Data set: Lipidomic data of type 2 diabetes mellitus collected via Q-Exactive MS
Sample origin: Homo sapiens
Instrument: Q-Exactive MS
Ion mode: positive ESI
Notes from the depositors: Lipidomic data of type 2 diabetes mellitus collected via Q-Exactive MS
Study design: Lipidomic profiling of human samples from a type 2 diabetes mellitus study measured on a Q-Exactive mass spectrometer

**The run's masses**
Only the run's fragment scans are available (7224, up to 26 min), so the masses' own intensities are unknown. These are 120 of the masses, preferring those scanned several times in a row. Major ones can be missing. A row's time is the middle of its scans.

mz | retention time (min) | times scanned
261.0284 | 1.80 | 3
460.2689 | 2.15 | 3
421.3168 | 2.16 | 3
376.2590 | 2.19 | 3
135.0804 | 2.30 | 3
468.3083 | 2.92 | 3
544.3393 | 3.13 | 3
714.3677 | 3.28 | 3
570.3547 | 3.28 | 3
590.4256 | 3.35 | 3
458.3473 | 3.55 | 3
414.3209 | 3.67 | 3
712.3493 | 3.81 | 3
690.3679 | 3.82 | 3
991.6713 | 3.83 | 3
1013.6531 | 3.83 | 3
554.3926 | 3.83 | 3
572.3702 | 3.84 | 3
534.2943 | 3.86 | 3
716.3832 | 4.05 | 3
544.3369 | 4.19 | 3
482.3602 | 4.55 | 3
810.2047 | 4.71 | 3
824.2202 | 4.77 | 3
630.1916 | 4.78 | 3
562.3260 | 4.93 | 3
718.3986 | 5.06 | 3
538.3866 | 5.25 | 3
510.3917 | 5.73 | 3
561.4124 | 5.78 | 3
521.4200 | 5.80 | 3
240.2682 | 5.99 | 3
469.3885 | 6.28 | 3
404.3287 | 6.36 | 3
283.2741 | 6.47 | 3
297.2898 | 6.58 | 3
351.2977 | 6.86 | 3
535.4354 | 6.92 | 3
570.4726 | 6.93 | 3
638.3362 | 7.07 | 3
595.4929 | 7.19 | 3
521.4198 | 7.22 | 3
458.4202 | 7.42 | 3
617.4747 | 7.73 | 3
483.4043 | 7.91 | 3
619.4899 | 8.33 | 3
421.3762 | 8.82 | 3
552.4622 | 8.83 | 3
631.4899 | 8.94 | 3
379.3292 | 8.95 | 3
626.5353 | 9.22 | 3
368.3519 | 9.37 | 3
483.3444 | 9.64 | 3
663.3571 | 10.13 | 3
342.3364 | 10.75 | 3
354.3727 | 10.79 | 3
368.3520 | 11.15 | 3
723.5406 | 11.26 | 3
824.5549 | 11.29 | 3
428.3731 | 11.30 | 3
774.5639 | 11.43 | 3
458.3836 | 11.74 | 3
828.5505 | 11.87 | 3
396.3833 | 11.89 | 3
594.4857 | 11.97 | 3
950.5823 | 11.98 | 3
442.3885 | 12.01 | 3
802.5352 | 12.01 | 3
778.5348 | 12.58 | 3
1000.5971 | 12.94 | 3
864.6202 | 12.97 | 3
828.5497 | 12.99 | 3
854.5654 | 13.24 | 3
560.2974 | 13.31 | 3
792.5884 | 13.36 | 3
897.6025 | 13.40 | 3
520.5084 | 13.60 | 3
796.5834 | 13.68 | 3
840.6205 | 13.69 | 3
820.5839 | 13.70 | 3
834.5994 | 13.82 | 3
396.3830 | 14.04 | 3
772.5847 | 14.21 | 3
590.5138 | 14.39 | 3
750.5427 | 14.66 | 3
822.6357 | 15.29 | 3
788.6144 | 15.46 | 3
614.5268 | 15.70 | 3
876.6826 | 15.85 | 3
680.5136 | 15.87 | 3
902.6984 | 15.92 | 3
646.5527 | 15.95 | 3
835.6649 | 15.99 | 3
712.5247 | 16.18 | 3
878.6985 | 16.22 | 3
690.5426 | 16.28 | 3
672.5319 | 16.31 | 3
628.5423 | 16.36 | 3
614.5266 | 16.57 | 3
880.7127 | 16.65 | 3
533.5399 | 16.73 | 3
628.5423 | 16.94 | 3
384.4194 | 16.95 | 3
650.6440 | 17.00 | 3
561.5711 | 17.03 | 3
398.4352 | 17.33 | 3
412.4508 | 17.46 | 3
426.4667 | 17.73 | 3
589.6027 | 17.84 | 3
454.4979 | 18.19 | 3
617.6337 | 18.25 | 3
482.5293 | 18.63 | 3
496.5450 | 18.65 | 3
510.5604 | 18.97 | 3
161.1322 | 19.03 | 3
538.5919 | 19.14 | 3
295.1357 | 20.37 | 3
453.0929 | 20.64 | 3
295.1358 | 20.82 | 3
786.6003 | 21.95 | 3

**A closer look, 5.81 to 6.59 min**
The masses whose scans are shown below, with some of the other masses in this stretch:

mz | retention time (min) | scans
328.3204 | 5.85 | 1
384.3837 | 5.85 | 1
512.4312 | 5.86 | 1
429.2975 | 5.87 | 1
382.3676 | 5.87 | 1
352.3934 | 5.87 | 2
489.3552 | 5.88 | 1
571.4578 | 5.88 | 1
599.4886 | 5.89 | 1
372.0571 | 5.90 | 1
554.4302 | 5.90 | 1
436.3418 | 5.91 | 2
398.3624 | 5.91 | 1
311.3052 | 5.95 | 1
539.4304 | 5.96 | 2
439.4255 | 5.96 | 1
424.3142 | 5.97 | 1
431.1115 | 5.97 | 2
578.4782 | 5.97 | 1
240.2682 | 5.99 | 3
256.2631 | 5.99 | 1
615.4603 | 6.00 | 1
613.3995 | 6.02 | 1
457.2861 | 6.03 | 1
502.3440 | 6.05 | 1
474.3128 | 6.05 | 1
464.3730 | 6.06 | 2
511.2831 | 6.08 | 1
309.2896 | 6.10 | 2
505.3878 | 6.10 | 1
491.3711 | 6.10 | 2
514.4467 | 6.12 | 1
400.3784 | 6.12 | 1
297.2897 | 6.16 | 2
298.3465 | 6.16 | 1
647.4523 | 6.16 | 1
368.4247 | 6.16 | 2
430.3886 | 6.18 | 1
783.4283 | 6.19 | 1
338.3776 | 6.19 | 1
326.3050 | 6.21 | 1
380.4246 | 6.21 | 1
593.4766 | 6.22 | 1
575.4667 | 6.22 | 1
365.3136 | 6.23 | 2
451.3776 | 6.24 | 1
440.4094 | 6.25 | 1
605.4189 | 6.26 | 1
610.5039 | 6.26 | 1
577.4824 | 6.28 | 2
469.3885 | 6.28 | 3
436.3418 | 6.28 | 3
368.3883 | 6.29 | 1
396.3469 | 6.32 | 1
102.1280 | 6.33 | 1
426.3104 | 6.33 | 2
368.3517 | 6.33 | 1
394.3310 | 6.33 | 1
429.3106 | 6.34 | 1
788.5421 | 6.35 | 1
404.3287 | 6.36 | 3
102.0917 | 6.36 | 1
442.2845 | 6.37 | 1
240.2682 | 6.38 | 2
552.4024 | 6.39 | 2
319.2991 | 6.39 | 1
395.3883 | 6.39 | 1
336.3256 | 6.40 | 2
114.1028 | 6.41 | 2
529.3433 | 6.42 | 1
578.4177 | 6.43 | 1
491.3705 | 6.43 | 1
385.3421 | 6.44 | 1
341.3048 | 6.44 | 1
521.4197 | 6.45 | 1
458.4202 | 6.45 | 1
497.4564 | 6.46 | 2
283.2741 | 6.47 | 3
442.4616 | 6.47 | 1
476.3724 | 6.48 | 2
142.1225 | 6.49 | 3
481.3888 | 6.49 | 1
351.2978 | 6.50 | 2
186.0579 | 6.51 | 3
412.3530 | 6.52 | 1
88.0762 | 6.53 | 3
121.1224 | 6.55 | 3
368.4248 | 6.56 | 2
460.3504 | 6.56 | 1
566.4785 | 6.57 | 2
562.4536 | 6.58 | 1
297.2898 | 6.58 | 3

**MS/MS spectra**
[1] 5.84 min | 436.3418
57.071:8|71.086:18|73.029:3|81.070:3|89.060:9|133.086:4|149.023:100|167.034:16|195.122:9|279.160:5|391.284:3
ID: Ion C26H46NO4+, likely [M+NH4]+ of C26H42O4; structure open. Estimated probability 0.84. Class: Benzene and substituted derivatives.
Peak formulas, by exact mass: 57.071: C4H9+; 71.086: C5H11+; 149.023: C8H5O3+; 167.034: C8H7O4+; 279.160: C16H23O4+

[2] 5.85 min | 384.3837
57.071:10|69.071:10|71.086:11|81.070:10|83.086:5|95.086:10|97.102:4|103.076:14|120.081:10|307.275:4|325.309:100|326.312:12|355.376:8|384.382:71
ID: Small ions: 120.081 C8H10N+, 103.076 C5H11O2+, 95.086 C7H11+, 81.070 C6H9+, 71.086 C5H11+, 69.071 C5H9+. No formula scored well. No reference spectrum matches.

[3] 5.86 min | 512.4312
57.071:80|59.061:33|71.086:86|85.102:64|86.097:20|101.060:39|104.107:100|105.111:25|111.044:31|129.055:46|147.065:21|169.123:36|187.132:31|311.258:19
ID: Small ions: 169.123 C10H17O2+, 129.055 C6H9O3+, 111.044 C6H7O2+, 104.107 C5H14NO+, 101.060 C5H9O2+, 86.097 C5H12N+, 85.102 C6H13+, 71.086 C5H11+. Possible markers: 104.107 (choline). No formula scored well. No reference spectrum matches.

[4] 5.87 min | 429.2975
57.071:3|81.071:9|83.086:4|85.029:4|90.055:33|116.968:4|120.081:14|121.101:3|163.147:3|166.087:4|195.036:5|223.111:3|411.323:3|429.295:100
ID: Small ions: 166.087 C9H12NO2+, 121.101 C9H13+, 120.081 C8H10N+, 90.055 C3H8NO2+, 85.029 C4H5O2+, 83.086 C6H11+, 81.071 C6H9+. Possible markers: 120.081 (phenylalanine immonium). No formula scored well. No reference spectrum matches.

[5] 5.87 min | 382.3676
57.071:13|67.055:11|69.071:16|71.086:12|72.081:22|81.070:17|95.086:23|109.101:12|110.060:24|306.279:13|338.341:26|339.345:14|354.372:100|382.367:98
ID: The ion is C24H48NO2+. Estimated probability 0.98.
Peak formulas, by exact mass: 57.071: C4H9+; 67.055: C5H7+; 69.071: C5H9+; 71.086: C5H11+; 72.081: C4H10N+; 81.070: C6H9+; 95.086: C7H11+; 109.101: C8H13+; 110.060: C6H8NO+; 382.367: C24H48NO2+ precursor

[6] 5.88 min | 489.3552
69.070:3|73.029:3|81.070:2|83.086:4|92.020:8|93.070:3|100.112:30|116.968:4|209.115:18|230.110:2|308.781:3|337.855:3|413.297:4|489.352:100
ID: Small ions: 100.112 C6H14N+, 93.070 C7H9+, 83.086 C6H11+, 81.070 C6H9+, 73.029 C3H5O2+, 69.070 C5H9+. No formula scored well. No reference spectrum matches.

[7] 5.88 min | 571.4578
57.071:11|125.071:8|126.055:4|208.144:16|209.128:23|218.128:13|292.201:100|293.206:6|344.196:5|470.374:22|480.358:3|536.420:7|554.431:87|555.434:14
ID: Ion formula probably C34H59N4O3+.

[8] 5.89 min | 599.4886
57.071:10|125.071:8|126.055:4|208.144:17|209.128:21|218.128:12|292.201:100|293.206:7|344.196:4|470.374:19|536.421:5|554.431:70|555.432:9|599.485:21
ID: Neutral losses: C2H7N to 554.431. Small ions: 125.071 C6H9N2O+. No formula scored well. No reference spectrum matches.

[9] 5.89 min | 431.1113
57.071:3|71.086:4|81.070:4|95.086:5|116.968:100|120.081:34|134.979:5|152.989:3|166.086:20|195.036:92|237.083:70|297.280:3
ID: Small ions: 120.081 C8H10N+, 95.086 C7H11+. Possible markers: 120.081 (phenylalanine immonium). No formula scored well. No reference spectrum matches.

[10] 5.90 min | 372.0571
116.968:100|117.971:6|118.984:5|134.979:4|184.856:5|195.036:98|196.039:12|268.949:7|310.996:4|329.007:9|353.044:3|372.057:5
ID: Formula candidates: C16H16FKN3O2S+, score 0.59. Top candidate: [M+K]+ of C16H16FN3O2S. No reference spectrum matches.

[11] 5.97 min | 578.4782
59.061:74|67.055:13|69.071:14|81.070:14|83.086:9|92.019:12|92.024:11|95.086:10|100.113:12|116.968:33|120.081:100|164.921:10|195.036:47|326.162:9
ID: Small ions: 120.081 C8H10N+, 100.113 C6H14N+, 95.086 C7H11+, 92.024 C4H2N3+, 83.086 C6H11+, 81.070 C6H9+, 67.055 C5H7+. Possible markers: 120.081 (phenylalanine immonium). No formula scored well. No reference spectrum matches.

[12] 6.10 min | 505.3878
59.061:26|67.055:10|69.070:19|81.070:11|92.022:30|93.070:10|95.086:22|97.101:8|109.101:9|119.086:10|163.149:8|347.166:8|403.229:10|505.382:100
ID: Small ions: 163.149 C12H19+, 119.086 C9H11+, 109.101 C8H13+, 97.101 C7H13+, 95.086 C7H11+, 93.070 C7H9+, 81.070 C6H9+, 69.070 C5H9+, 67.055 C5H7+. No formula scored well. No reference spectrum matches.

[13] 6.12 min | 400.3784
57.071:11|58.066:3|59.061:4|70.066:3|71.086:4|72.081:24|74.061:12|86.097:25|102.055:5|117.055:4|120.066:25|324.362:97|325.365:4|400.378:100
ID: The ion is C24H50NO3+. Estimated probability 0.98.
Peak formulas, by exact mass: 57.071: C4H9+; 71.086: C5H11+; 72.081: C4H10N+; 74.061: C3H8NO+; 86.097: C5H12N+; 102.055: C4H8NO2+; 120.066: C4H10NO3+; 324.362: C22H46N+ (loss of C2H4O3); 400.378: C24H50NO3+ precursor

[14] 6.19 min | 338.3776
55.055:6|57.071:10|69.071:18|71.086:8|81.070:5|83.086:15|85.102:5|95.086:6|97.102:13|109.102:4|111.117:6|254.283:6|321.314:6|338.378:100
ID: The ion is C23H48N+. Estimated probability 0.92.
Peak formulas, by exact mass: 55.055: C4H7+; 57.071: C4H9+; 69.071: C5H9+; 71.086: C5H11+; 81.070: C6H9+; 83.086: C6H11+; 85.102: C6H13+; 95.086: C7H11+; 97.102: C7H13+; 109.102: C8H13+; 111.117: C8H15+; 338.378: C23H48N+ precursor

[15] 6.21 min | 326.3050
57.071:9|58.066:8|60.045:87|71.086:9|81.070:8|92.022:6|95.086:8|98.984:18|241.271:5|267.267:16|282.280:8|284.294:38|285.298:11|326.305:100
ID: The ion is C20H40NO2+. Estimated probability 1.00.
Peak formulas, by exact mass: 57.071: C4H9+; 58.066: C3H8N+; 60.045: C2H6NO+; 71.086: C5H11+; 81.070: C6H9+; 95.086: C7H11+; 282.280: C18H36NO+ (loss of C2H4O); 326.305: C20H40NO2+ precursor

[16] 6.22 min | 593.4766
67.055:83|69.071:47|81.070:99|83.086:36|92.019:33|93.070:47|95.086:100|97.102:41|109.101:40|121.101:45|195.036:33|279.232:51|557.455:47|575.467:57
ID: Ion formula probably C36H65O6+. Estimated probability 0.76.
Peak formulas, by exact mass: 67.055: C5H7+; 69.071: C5H9+; 81.070: C6H9+; 83.086: C6H11+; 93.070: C7H9+; 95.086: C7H11+; 97.102: C7H13+; 109.101: C8H13+; 121.101: C9H13+; 279.232: C18H31O2+; 575.467: C36H63O5+ (loss of H2O)

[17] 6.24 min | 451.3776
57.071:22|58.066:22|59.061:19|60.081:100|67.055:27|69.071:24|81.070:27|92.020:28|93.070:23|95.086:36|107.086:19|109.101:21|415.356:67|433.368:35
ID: Ion formula probably C28H51O4+. Estimated probability 0.50.
Peak formulas, by exact mass: 57.071: C4H9+; 67.055: C5H7+; 69.071: C5H9+; 81.070: C6H9+; 93.070: C7H9+; 95.086: C7H11+; 107.086: C8H11+; 109.101: C8H13+; 433.368: C28H49O3+ (loss of H2O)

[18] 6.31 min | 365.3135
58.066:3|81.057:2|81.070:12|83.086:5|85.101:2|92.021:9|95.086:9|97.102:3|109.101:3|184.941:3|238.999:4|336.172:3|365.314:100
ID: Small ions: 97.102 C7H13+, 95.086 C7H11+, 85.101 C6H13+, 83.086 C6H11+, 81.070 C6H9+. No formula scored well. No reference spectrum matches.

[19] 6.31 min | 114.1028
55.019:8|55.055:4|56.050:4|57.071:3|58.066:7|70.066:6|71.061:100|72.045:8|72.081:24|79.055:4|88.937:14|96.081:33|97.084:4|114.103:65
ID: Ion C5H12N3+, likely [M+H]+ of C5H11N3; structure open. Estimated probability 0.73.
Peak formulas, by exact mass: 55.055: C4H7+ (loss of CH5N3); 58.066: C3H8N+ (loss of C2H4N2); 70.066: C4H8N+ (loss of CH4N2); 71.061: C3H7N2+ (loss of C2H5N); 72.081: C4H10N+ (loss of CH2N2); 114.103: C5H12N3+ precursor

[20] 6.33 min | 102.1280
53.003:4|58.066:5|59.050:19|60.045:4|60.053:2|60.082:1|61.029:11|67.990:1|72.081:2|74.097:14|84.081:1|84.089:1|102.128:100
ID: Ion formula probably C6H16N+.

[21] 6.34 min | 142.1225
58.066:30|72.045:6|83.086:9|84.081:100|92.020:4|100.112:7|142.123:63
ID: Ion C8H16NO+, likely [M+H]+ of C8H15NO; structure open. Estimated probability 0.72.
Peak formulas, by exact mass: 58.066: C3H8N+ (loss of C5H8O); 72.045: C3H6NO+ (loss of C5H10); 83.086: C6H11+ (loss of C2H5NO); 84.081: C5H10N+ (loss of C3H6O); 100.112: C6H14N+ (loss of C2H2O); 142.123: C8H16NO+ precursor

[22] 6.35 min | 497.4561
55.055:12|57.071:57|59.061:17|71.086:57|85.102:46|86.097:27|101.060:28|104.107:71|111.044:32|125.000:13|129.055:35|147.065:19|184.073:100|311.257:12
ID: Small ions: 129.055 C6H9O3+, 111.044 C6H7O2+, 104.107 C5H14NO+, 101.060 C5H9O2+, 86.097 C5H12N+, 85.102 C6H13+, 71.086 C5H11+. Possible markers: 104.107 (choline). No formula scored well. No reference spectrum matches.

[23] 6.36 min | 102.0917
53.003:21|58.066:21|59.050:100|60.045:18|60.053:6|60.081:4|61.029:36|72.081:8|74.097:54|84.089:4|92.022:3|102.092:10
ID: Ion formula probably C5H12NO+. May be an in-source fragment. Estimated probability 0.90.
Peak formulas, by exact mass: 58.066: C3H8N+ (loss of C2H4O); 59.050: C3H7O+ (loss of C2H5N); 60.045: C2H6NO+ (loss of C3H6); 60.081: C3H10N+ (loss of C2H2O); 72.081: C4H10N+ (loss of CH2O); 74.097: C4H12N+ (loss of CO); 102.092: C5H12NO+ precursor

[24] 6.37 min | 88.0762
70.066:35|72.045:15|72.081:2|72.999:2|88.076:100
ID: Neutral losses: H2O to 70.066. Small ions: 72.081 C4H10N+, 72.045 C3H6NO+, 70.066 C4H8N+. Possible markers: 70.066 (proline immonium). No formula scored well. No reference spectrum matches.

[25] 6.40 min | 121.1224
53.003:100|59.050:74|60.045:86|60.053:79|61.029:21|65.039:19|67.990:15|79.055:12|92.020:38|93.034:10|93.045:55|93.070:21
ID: No formula scored well. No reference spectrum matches.

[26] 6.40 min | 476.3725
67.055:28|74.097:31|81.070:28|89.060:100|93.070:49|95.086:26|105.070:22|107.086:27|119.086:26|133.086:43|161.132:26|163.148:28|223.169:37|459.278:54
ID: Ion formula probably C29H50NO4+. Estimated probability 0.74.
Peak formulas, by exact mass: 67.055: C5H7+; 81.070: C6H9+; 93.070: C7H9+; 95.086: C7H11+; 105.070: C8H9+; 107.086: C8H11+; 119.086: C9H11+; 161.132: C12H17+; 163.148: C12H19+; 223.169: C14H23O2+

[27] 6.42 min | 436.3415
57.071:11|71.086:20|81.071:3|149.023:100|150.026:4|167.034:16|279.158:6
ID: Ion C26H46NO4+, likely [M+NH4]+ of C26H42O4; structure open. Estimated probability 0.91. Class: Benzene and substituted derivatives.
Candidates for C26H42O4 [M+NH4]+, with the chance of each: Dinonyl phthalate, CCCCCCCCCOC(=O)c1ccccc1C(=O)OCCCCCCCCC, p=11%; Octyl decyl phthalate, CCCCCCCCCCOC(=O)c1ccccc1C(=O)OCCCCCCCC, p=5%; 1-O-heptyl 2-O-undecyl benzene-1,2-dicarboxylate, CCCCCCCCCCCOC(=O)c1ccccc1C(=O)OCCCCCCC, p=4%; bis(2-ethylheptyl) benzene-1,2-dicarboxylate, CCCCCC(CC)COC(=O)c1ccccc1C(=O)OCC(CC)CCCCC, p=3%; other, p=77%
Peak formulas, by exact mass: 57.071: C4H9+; 71.086: C5H11+; 149.023: C8H5O3+; 167.034: C8H7O4+

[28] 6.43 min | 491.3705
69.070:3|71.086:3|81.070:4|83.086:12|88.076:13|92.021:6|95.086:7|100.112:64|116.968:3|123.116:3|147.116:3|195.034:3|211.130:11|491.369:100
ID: Small ions: 100.112 C6H14N+, 95.086 C7H11+, 88.076 C4H10NO+, 83.086 C6H11+, 81.070 C6H9+, 69.070 C5H9+. No formula scored well. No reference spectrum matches.

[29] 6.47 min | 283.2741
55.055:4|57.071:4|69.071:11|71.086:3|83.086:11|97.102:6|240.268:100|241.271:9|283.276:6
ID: Ion C17H35N2O+, likely [M+H]+ of C17H34N2O; structure open.

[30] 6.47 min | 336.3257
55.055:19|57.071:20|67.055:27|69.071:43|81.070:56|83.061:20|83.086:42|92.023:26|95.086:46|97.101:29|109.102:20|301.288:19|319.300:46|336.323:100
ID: Neutral losses: NH3 to 319.300. Formula candidates: C22H42NO+, score 0.86. Top candidate: [M+H]+ of C22H41NO. Assuming C22H42NO+: assigned product ions: 319.300 C22H39O+, 109.102 C8H13+, 97.101 C7H13+, 95.086 C7H11+, 83.086 C6H11+, 81.070 C6H9+, 69.071 C5H9+, 67.055 C5H7+, 57.071 C4H9+, 55.055 C4H7+. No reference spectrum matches.

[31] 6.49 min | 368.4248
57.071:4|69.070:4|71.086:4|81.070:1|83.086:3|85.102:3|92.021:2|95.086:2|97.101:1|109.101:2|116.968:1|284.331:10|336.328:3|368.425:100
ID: The ion is C25H54N+.

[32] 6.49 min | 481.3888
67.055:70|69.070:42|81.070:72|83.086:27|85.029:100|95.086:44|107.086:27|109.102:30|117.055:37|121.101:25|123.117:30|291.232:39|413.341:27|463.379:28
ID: Small ions: 123.117 C9H15+, 121.101 C9H13+, 117.055 C5H9O3+, 109.102 C8H13+, 107.086 C8H11+, 95.086 C7H11+, 85.029 C4H5O2+, 83.086 C6H11+, 81.070 C6H9+, 69.070 C5H9+. No formula scored well. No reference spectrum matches.

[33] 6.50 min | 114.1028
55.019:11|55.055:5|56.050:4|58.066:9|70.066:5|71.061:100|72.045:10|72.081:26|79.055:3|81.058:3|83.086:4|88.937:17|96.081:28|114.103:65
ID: Ion C5H12N3+, likely [M+H]+ of C5H11N3; structure open. Estimated probability 0.73.
Peak formulas, by exact mass: 55.055: C4H7+ (loss of CH5N3); 58.066: C3H8N+ (loss of C2H4N2); 70.066: C4H8N+ (loss of CH4N2); 71.061: C3H7N2+ (loss of C2H5N); 72.081: C4H10N+ (loss of CH2N2); 114.103: C5H12N3+ precursor

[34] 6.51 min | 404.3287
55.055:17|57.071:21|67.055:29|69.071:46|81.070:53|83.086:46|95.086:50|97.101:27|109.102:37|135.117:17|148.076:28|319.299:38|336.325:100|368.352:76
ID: Ion formula probably C23H47ClNO2+. Estimated probability 0.52.
Peak formulas, by exact mass: 55.055: C4H7+; 57.071: C4H9+; 67.055: C5H7+; 69.071: C5H9+; 81.070: C6H9+; 83.086: C6H11+; 95.086: C7H11+; 97.101: C7H13+; 109.102: C8H13+; 135.117: C10H15+; 368.352: C23H46NO2+ (loss of HCl)

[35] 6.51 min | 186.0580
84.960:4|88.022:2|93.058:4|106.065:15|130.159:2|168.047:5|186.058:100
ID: Ion formula probably C8H12NO2S+. Estimated probability 0.62.
Peak formulas, by exact mass: 88.022: C3H6NS+ (loss of C5H6O2); 93.058: C6H7N+•; 106.065: C7H8N+ (loss of CH4O2S); 168.047: C8H10NOS+ (loss of H2O); 186.058: C8H12NO2S+ precursor

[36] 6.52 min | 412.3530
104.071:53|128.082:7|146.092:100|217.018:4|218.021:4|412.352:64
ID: Ion C23H46N3O3+, likely [M+H]+ of C23H45N3O3; structure open. Estimated probability 0.97.
Candidates for C23H45N3O3 [M+H]+, with the chance of each: CCCCCCCCCCCCCCCCCC(=O)NC(=N)N(C)CC(=O)OC (in silico), p=13%; CCCCCCCCCCCCCCCCCC(=O)N(CCCC(=O)O)C(=N)N (in silico), p=3%; other, p=84%
Peak formulas, by exact mass: 104.071: C4H10NO2+; 128.082: C5H10N3O+; 146.092: C5H12N3O2+; 412.352: C23H46N3O3+ precursor

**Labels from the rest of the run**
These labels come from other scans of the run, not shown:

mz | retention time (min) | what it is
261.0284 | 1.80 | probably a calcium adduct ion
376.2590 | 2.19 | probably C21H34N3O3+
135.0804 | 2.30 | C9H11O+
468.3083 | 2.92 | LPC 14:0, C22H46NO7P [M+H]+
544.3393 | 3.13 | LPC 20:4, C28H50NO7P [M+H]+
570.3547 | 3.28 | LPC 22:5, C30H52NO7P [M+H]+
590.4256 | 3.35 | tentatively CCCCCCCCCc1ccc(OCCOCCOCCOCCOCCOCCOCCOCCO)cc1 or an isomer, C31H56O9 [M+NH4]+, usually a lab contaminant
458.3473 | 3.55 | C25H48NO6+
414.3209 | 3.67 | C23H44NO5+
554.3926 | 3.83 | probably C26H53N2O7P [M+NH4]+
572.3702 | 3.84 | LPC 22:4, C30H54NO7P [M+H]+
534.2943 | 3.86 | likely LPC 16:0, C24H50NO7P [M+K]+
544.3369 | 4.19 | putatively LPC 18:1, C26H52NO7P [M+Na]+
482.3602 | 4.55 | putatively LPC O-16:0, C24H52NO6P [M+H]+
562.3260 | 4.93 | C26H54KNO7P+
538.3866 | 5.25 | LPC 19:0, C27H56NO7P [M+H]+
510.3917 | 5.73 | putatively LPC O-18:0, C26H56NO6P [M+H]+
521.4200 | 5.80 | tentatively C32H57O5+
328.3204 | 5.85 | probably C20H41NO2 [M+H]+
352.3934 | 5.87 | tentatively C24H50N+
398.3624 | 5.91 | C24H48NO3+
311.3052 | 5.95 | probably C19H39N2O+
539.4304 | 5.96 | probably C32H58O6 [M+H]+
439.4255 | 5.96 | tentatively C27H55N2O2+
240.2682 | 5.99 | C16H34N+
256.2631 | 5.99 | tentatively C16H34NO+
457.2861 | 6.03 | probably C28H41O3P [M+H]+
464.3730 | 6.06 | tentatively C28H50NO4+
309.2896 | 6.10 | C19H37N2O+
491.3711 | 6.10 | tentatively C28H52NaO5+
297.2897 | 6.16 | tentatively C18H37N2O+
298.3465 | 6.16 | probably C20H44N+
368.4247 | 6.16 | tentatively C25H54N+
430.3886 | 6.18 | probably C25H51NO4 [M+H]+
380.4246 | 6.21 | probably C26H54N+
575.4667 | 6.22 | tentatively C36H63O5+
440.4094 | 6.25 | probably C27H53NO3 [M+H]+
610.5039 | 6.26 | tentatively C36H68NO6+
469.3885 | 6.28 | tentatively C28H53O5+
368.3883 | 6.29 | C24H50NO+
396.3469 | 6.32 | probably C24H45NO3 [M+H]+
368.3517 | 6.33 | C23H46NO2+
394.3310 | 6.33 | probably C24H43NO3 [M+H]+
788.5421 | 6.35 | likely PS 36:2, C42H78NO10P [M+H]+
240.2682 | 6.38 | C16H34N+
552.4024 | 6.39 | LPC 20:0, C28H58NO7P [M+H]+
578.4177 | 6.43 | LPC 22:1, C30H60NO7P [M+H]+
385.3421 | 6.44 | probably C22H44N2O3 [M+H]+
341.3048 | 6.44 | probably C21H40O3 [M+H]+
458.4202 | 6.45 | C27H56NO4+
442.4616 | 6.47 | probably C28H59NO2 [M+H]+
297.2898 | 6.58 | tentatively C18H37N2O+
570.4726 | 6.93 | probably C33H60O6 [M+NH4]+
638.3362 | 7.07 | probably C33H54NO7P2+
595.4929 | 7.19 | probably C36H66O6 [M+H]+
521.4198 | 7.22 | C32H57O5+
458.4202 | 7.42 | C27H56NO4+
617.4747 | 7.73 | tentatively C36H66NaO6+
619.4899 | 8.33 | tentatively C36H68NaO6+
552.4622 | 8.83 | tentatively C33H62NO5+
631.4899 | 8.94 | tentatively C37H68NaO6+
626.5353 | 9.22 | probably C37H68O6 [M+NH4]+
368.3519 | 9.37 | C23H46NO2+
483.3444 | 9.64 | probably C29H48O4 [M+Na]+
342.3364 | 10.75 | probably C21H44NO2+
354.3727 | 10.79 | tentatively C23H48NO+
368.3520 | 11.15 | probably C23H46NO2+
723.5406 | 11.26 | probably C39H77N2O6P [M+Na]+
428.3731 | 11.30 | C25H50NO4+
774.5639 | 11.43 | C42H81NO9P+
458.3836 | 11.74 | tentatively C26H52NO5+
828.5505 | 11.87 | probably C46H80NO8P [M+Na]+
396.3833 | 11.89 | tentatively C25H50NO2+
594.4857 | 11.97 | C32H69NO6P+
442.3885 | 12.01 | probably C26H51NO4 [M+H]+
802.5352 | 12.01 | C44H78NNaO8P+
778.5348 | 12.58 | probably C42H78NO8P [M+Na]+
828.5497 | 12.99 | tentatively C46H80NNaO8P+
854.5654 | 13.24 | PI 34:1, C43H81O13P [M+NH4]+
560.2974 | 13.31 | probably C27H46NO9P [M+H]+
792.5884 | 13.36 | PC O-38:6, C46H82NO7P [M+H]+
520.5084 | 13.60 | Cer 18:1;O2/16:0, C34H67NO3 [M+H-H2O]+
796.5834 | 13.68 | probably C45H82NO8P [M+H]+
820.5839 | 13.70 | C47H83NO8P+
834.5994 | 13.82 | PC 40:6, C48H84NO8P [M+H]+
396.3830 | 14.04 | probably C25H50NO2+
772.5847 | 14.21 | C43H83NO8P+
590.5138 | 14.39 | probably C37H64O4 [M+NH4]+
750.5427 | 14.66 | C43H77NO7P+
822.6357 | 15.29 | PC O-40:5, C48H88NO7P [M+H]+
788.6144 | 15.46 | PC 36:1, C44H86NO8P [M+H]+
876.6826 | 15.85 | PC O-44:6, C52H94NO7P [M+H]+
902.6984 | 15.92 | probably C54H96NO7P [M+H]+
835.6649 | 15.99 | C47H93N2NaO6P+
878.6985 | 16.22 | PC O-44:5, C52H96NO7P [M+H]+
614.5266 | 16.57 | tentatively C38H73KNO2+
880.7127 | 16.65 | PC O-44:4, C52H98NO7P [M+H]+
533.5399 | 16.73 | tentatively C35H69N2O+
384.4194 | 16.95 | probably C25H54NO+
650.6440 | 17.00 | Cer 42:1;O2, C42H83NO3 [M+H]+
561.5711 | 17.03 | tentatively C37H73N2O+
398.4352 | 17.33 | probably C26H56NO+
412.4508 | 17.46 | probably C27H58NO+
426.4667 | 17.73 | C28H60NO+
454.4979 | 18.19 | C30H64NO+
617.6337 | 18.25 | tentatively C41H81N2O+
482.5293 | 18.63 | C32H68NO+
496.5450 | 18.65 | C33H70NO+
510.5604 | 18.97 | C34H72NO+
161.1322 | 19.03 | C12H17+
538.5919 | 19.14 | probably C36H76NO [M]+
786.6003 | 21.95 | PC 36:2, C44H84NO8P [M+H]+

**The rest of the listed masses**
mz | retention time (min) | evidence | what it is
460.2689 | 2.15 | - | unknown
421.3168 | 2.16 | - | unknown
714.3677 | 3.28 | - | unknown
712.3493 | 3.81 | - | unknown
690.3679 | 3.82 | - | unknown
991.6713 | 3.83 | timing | probably [2M+H]+ of the molecule that gives 534.2943 (likely LPC 16:0)
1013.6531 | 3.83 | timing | probably [2M+Na]+ of the molecule that gives 534.2943 (likely LPC 16:0)
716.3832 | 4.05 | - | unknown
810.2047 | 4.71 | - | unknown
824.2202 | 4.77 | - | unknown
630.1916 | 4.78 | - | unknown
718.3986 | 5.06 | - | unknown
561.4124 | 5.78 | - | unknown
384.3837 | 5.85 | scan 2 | unknown
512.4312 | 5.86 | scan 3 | unknown
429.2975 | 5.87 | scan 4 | unknown
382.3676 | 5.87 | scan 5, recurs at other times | C24H48NO2+ (perhaps background, or a peak's tail)
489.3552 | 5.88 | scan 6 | unknown
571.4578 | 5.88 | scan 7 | tentatively C34H59N4O3+
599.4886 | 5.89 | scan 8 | unknown
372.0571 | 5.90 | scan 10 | unknown
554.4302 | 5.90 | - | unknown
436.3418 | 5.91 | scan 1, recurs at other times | probably C26H42O4 [M+NH4]+ (perhaps background, or a peak's tail)
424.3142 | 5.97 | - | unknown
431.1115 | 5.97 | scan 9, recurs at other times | unknown (perhaps background, or a peak's tail)
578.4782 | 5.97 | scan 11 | unknown
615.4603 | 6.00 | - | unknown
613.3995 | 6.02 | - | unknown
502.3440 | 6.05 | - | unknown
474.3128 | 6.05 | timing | probably [M+NH4]+ of the molecule that gives 457.2861 (C28H41O3P)
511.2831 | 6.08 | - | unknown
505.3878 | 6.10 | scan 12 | unknown
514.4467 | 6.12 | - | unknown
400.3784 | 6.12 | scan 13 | C24H50NO3+
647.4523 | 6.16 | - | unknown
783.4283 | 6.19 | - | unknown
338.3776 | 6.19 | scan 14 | C23H48N+
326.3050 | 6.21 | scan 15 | C20H40NO2+
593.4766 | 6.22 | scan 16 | tentatively C36H65O6+
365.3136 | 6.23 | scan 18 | unknown
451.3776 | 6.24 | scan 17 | tentatively C28H51O4+
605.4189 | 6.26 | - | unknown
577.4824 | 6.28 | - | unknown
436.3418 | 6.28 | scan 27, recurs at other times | probably C26H42O4 [M+NH4]+ (perhaps background, or a peak's tail)
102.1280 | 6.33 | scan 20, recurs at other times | tentatively C6H16N+ (perhaps background, or a peak's tail)
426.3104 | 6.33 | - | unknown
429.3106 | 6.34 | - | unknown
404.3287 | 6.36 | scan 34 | tentatively C23H47ClNO2+
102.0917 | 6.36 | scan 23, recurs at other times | tentatively C5H12NO+ (perhaps background, or a peak's tail)
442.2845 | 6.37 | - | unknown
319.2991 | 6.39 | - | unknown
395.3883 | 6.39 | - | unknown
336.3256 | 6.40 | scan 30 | unknown
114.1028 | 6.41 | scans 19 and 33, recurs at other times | probably C5H11N3 [M+H]+ (perhaps background, or a peak's tail)
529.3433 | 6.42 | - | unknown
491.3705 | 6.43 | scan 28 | unknown
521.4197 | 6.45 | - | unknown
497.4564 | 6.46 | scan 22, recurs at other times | unknown (perhaps background, or a peak's tail)
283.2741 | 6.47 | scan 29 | probably C17H34N2O [M+H]+
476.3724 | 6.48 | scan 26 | tentatively C29H50NO4+
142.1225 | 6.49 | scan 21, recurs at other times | probably C8H15NO [M+H]+ (perhaps background, or a peak's tail)
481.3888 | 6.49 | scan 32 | unknown
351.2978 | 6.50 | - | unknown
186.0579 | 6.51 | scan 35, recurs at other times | tentatively C8H12NO2S+ (perhaps background, or a peak's tail)
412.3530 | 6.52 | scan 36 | probably C23H45N3O3 [M+H]+
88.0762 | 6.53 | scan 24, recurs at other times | unknown (perhaps background, or a peak's tail)
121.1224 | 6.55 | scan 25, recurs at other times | unknown (perhaps background, or a peak's tail)
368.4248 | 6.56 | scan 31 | probably C25H54N+
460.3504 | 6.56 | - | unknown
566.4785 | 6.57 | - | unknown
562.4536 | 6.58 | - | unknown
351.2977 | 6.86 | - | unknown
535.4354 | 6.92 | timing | probably [M+H-H2O]+ of the molecule that gives 570.4726 (C33H60O6)
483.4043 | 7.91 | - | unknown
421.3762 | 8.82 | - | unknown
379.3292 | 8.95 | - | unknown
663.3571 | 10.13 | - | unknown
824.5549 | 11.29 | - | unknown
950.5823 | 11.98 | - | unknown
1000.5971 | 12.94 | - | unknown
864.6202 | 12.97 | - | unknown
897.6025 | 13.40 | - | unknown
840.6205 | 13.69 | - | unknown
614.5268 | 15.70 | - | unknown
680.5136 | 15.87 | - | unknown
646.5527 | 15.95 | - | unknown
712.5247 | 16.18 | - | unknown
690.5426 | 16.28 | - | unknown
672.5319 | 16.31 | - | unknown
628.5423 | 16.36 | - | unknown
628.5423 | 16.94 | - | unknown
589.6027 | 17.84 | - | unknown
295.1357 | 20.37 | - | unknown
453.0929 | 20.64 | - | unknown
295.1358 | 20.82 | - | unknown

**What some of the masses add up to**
- At 3.86 min, 3 masses probably come from one molecule, likely LPC 16:0 (C24H50NO7P): 534.2943 [M+K]+, 991.6713 [2M+H]+ and 1013.6531 [2M+Na]+.
- At 6.03 min, 2 masses probably come from one molecule, C28H41O3P: 457.2861 [M+H]+ and 474.3128 [M+NH4]+.
- At 6.93 min, 2 masses probably come from one molecule, C33H60O6: 570.4726 [M+NH4]+ and 535.4354 [M+H-H2O]+.